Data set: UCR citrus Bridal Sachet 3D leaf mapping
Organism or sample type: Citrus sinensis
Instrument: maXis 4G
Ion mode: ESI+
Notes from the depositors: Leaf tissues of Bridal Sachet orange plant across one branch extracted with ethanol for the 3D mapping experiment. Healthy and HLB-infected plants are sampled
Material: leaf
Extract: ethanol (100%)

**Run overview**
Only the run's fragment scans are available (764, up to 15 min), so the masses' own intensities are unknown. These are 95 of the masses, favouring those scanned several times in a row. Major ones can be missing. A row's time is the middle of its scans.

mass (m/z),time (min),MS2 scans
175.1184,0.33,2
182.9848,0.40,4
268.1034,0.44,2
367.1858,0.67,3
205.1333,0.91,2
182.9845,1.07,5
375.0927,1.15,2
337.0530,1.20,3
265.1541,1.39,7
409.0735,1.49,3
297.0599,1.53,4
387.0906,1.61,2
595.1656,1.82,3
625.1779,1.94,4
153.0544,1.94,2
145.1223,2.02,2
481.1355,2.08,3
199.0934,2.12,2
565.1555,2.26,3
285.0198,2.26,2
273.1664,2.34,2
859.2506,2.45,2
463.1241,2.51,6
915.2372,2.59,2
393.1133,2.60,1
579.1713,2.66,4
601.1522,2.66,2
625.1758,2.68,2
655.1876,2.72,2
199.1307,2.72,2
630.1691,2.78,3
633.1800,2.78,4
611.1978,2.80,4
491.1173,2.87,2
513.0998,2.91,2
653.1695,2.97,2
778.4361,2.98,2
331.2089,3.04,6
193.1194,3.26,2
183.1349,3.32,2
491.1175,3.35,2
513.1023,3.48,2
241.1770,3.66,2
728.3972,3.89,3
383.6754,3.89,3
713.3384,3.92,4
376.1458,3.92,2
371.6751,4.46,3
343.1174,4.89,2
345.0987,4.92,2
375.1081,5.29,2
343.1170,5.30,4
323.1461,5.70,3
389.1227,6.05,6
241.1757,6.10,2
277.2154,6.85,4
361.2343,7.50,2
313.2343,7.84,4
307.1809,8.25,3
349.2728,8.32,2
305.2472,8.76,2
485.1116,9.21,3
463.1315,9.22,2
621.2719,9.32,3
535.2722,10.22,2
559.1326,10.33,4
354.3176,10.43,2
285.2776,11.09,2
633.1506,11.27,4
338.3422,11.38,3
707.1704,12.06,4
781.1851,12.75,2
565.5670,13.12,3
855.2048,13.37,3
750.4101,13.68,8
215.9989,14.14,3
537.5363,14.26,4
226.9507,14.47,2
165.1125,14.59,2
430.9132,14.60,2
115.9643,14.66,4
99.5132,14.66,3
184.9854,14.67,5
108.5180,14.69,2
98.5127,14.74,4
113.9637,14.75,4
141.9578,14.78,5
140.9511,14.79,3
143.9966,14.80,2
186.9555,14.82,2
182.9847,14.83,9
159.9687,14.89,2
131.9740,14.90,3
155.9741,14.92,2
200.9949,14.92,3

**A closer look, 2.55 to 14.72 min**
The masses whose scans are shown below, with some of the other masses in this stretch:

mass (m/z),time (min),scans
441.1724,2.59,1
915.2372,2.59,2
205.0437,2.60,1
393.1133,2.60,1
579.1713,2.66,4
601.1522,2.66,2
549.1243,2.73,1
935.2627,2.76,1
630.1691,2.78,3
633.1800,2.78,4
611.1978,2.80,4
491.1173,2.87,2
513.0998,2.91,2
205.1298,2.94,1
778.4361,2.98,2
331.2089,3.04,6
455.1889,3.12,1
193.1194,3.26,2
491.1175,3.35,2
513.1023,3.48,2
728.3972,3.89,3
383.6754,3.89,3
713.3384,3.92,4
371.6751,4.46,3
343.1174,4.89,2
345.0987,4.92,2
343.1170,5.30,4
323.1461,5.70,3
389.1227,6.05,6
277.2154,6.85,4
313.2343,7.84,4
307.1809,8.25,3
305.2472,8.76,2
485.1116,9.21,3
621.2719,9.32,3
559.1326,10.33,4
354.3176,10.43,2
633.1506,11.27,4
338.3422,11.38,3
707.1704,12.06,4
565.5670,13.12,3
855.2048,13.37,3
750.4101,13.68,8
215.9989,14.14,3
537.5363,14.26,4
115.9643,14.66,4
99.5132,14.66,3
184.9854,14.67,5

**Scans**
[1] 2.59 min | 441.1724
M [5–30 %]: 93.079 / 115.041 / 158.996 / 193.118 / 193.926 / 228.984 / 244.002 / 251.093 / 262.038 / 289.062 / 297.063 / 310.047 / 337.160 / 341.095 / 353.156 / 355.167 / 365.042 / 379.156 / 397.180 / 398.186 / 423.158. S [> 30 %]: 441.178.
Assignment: Neutral losses: H2O to 423.158, CO2 to 397.180. No confident formula. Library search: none.

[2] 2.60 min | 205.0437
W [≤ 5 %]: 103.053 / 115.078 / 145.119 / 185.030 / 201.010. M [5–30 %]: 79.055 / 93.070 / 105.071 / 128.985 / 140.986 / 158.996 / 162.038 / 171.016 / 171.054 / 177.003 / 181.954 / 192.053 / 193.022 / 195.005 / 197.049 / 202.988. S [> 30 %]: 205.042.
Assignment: Neutral losses: HNCO to 162.038. No confident formula. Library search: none.

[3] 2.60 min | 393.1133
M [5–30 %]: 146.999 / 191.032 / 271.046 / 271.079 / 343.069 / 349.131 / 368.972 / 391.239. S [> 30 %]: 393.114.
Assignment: Tentative composition C17H22NaO9+. This ion alone may not settle the call.

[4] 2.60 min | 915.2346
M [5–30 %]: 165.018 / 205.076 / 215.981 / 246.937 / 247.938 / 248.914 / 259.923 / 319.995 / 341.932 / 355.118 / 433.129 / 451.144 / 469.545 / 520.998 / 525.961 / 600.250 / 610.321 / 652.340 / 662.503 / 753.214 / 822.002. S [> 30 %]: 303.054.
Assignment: Tentative composition C39H47O25+. A better scan would help confirm this. Some main peaks are unassigned, so the spectrum may be mixed.

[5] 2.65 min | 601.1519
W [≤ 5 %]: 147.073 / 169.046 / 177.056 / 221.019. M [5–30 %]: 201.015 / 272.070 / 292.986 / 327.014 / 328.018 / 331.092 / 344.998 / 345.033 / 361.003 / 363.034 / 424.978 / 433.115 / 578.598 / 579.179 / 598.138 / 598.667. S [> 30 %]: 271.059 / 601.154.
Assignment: Tentative composition C27H30NaO14+. Estimated probability 0.78.
Assigned peaks: m/z 169.046 C6H10NaO4+ | m/z 201.015 C9H6NaO4+ | m/z 271.059 C15H11O5+ | m/z 331.092 C19H16NaO4+ | m/z 345.033 C18H10NaO6+ | m/z 433.115 C21H21O10+ loss of C6H9NaO4 | m/z 601.154 precursor

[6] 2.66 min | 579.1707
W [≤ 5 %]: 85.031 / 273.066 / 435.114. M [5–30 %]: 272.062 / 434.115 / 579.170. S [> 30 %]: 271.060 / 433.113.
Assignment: Tentatively Isorhoifolin, CC1OC(OCC2OC(Oc3cc(O)c4c(=O)cc(-c5ccc(O)cc5)oc4c3)C(O)C(O)C2O)C(O)C(O)C1O or a related isomer (C27H30O14, [M+H]+). Estimated probability 0.68.
Assigned peaks: m/z 271.060 C15H11O5+ | m/z 433.113 C21H21O10+ loss of C6H10O4 | m/z 579.170 precursor

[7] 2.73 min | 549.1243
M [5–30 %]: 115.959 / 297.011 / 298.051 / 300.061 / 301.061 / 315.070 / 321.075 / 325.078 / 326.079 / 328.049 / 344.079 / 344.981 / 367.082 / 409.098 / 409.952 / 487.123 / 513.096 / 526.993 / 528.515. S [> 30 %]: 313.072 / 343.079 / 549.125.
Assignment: Tentative composition C25H25O14+. Estimated probability 0.80.
Assigned peaks: m/z 313.072 C17H13O6+ | m/z 315.070 C13H15O9+ | m/z 321.075 C19H13O5+ | m/z 325.078 C11H17O11+ | m/z 343.079 C18H15O7+ | m/z 487.123 C24H23O11+ loss of CH2O3 | m/z 513.096 C25H21O12+ loss of 2 H2O | m/z 549.125 precursor

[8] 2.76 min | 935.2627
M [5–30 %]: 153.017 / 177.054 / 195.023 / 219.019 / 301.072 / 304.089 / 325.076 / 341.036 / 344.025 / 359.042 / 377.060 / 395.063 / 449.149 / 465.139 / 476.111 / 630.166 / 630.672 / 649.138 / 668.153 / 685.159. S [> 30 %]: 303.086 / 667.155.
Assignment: Ion C39H51O26+, likely [M+H]+ of C39H50O26; structure open. Estimated probability 0.74.
Assigned peaks: m/z 153.017 C7H5O4+ | m/z 177.054 C10H9O3+ | m/z 301.072 C16H13O6+ | m/z 303.086 C16H15O6+ | m/z 325.076 C11H17O11+ | m/z 359.042 C10H15O14+ | m/z 667.155 C22H35O23+

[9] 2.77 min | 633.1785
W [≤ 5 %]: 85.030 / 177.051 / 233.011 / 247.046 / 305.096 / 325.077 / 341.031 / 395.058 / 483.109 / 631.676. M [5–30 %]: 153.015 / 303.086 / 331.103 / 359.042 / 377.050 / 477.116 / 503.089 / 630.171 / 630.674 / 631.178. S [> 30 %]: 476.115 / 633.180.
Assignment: [M+Na]+ of C28H34O15; probably COc1cc(C2CC(=O)c3c(O)cc(OC4OC(CO)C(O)C(O)C4OC4OC(C)C(O)C(O)C4O)cc3O2)ccc1O or a near isomer. Estimated probability 0.81.
Assigned peaks: m/z 153.015 C5H6NaO4+ | m/z 177.051 C8H10NaO3+ | m/z 247.046 C9H11O8+ | m/z 325.077 C11H17O11+ | m/z 331.103 C14H19O9+

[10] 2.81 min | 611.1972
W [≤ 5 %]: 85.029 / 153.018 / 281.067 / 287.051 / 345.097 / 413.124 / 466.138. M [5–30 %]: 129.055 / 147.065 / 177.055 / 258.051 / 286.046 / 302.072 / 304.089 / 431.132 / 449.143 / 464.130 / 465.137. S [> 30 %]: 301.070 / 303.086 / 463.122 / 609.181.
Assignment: Comes out with scan 9, and the two masses fit one molecule, C28H34O15, as [M+Na]+ there and [M+H]+ here. From this scan alone: [M+H]+ of C28H34O15; probably Hesperidin, COc1ccc(C2CC(=O)c3c(O)cc(OC4OC(COC5OC(C)C(O)C(O)C5O)C(O)C(O)C4O)cc3O2)cc1O or a near isomer. Estimated probability 0.82. Class: Flavonoids.
Structure candidates for C28H34O15 [M+H]+, most likely first: Hesperidin, COc1ccc(C2CC(=O)c3c(O)cc(OC4OC(COC5OC(C)C(O)C(O)C5O)C(O)C(O)C4O)cc3O2)cc1O (35%) | Neohesperidin, COc1ccc(C2CC(=O)c3c(O)cc(OC4OC(CO)C(O)C(O)C4OC4OC(C)C(O)C(O)C4O)cc3O2)cc1O (4%) | Clematin, COc1cc(C2CC(=O)c3c(O)cc(OC4OC(COC5OC(C)C(O)C(O)C5O)C(O)C(O)C4O)cc3O2)ccc1O (4%) | COc1ccc(C=CC(=O)c2c(O)cc(OC3OC(CO)C(O)C(O)C3OC3OC(C)C(O)C(O)C3O)cc2O)cc1O (4%) | not listed (53%)
Assigned peaks: m/z 85.029 C4H5O2+ | m/z 129.055 C6H9O3+ | m/z 147.065 C6H11O4+ | m/z 153.018 C7H5O4+ | m/z 177.055 C10H9O3+ | m/z 301.070 C16H13O6+ | m/z 303.086 C16H15O6+ | m/z 431.132 C22H23O9+ loss of C6H12O6 | m/z 449.143 C22H25O10+ loss of C6H10O5 | m/z 463.122 C22H23O11+ loss of C6H12O4 | m/z 465.137 C22H25O11+ loss of C6H10O4

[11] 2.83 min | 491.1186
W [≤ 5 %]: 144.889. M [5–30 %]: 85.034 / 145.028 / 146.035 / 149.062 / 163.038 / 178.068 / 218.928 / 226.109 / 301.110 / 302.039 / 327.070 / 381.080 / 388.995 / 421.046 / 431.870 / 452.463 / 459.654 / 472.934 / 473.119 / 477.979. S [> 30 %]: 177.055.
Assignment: Tentative composition C23H23O12+. A better scan would help confirm this. Estimated probability 0.80.
Assigned peaks: m/z 145.028 C9H5O2+ | m/z 163.038 C9H7O3+ | m/z 177.055 C10H9O3+ | m/z 327.070 C14H15O9+ loss of C9H8O3 | m/z 381.080 C17H17O10+ loss of C6H6O2

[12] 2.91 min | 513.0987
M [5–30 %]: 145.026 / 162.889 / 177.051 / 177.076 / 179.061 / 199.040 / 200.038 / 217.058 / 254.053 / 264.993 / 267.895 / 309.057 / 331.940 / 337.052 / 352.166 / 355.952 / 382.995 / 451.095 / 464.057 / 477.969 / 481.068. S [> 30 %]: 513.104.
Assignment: Tentative composition C23H22NaO12+. A better scan would help confirm this.

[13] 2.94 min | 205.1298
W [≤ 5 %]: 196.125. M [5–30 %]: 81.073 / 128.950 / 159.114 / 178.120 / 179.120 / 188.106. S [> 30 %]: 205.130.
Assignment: Composition C10H18N2NaO+; not identified further. A better scan would help confirm this.

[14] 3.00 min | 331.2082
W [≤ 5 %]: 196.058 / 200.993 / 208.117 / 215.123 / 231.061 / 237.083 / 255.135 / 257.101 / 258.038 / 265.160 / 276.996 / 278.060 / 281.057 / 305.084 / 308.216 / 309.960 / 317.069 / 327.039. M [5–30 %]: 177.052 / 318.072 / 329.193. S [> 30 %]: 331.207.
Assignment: Tentative composition C15H32NaO6+. This ion alone may not settle the call.

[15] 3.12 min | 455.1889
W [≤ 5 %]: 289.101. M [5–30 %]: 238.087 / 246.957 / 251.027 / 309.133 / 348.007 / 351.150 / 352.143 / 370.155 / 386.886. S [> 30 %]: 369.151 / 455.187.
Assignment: Tentative composition C20H32NaO10+. A better scan would help confirm this.

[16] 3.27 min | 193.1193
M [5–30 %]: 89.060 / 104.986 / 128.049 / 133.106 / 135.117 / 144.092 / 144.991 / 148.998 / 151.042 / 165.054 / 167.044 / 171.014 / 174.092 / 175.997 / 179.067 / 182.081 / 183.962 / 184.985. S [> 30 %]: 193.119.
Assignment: Composition C10H18NaO2+; not identified further. This ion alone may not settle the call.

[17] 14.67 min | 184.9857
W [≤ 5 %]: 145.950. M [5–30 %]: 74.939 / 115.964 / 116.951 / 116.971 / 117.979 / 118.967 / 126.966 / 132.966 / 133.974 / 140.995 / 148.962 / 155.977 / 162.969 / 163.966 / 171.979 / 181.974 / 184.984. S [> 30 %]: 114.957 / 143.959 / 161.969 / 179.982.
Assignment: Likely inorganic or metal-containing ion. Estimated probability 0.80.

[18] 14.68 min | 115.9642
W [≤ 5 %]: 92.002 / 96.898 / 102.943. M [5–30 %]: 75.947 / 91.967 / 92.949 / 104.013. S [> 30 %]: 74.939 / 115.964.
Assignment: Likely inorganic or metal-containing ion. Estimated probability 0.80.

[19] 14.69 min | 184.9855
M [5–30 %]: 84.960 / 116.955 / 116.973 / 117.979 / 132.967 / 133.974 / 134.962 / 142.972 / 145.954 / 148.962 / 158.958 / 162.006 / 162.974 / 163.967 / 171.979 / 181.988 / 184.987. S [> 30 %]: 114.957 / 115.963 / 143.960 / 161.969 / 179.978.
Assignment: Likely inorganic or metal-containing ion. Estimated probability 0.80.

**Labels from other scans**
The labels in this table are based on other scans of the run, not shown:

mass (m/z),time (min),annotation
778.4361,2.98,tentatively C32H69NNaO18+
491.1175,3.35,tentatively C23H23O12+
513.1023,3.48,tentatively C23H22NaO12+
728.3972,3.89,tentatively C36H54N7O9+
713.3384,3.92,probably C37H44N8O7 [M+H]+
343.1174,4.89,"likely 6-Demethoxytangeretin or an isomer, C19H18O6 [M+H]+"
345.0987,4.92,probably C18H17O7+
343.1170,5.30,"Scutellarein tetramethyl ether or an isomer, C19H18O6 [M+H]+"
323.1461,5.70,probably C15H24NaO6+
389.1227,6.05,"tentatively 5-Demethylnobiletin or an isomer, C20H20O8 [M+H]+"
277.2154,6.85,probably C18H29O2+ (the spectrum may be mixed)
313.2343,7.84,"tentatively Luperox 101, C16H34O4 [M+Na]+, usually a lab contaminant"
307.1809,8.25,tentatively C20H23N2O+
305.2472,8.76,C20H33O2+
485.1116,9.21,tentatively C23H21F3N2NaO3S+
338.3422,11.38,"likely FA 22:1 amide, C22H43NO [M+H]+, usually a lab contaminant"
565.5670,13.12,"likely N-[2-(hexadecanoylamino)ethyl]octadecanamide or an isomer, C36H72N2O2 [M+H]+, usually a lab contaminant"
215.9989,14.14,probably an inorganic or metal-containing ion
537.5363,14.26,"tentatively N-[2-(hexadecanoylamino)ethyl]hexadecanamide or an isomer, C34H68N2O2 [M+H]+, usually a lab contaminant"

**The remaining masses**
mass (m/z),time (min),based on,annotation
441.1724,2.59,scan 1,unknown
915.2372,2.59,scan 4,tentatively C39H47O25+ (the spectrum may be mixed)
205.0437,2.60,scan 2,unknown
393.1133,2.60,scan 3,tentatively C17H22NaO9+
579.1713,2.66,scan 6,"tentatively Isorhoifolin or an isomer, C27H30O14 [M+H]+"
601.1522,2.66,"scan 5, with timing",probably [M+Na]+ of the molecule that gives 579.1713 (tentatively Isorhoifolin or an isomer)
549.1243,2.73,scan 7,tentatively C25H25O14+
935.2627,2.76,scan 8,probably C39H50O26 [M+H]+
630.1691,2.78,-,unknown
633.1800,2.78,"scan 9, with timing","likely COc1cc(C2CC(=O)c3c(O)cc(OC4OC(CO)C(O)C(O)C4OC4OC(C)C(O)C(O)C4O)cc3O2)ccc1O or an isomer, C28H34O15 [M+Na]+, though it may just be [M+Na]+ of the molecule that gives 611.1978 (likely Hesperidin or an isomer)"
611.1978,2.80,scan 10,"likely Hesperidin or an isomer, C28H34O15 [M+H]+"
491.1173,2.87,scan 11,tentatively C23H23O12+
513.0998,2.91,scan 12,tentatively C23H22NaO12+
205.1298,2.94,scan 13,probably C10H18N2NaO+
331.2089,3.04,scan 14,tentatively C15H32NaO6+
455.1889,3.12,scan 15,tentatively C20H32NaO10+
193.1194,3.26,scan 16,probably C10H18NaO2+
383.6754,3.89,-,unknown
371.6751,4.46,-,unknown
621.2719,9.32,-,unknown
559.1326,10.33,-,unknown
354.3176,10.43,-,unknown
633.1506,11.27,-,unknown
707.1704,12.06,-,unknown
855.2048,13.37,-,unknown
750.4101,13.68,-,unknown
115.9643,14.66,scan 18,probably an inorganic or metal-containing ion
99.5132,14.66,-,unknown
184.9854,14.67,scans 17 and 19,probably an inorganic or metal-containing ion

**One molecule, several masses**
- At 2.66 min, 2 masses probably come from one molecule, tentatively Isorhoifolin or an isomer (C27H30O14): 579.1713 [M+H]+ and 601.1522 [M+Na]+.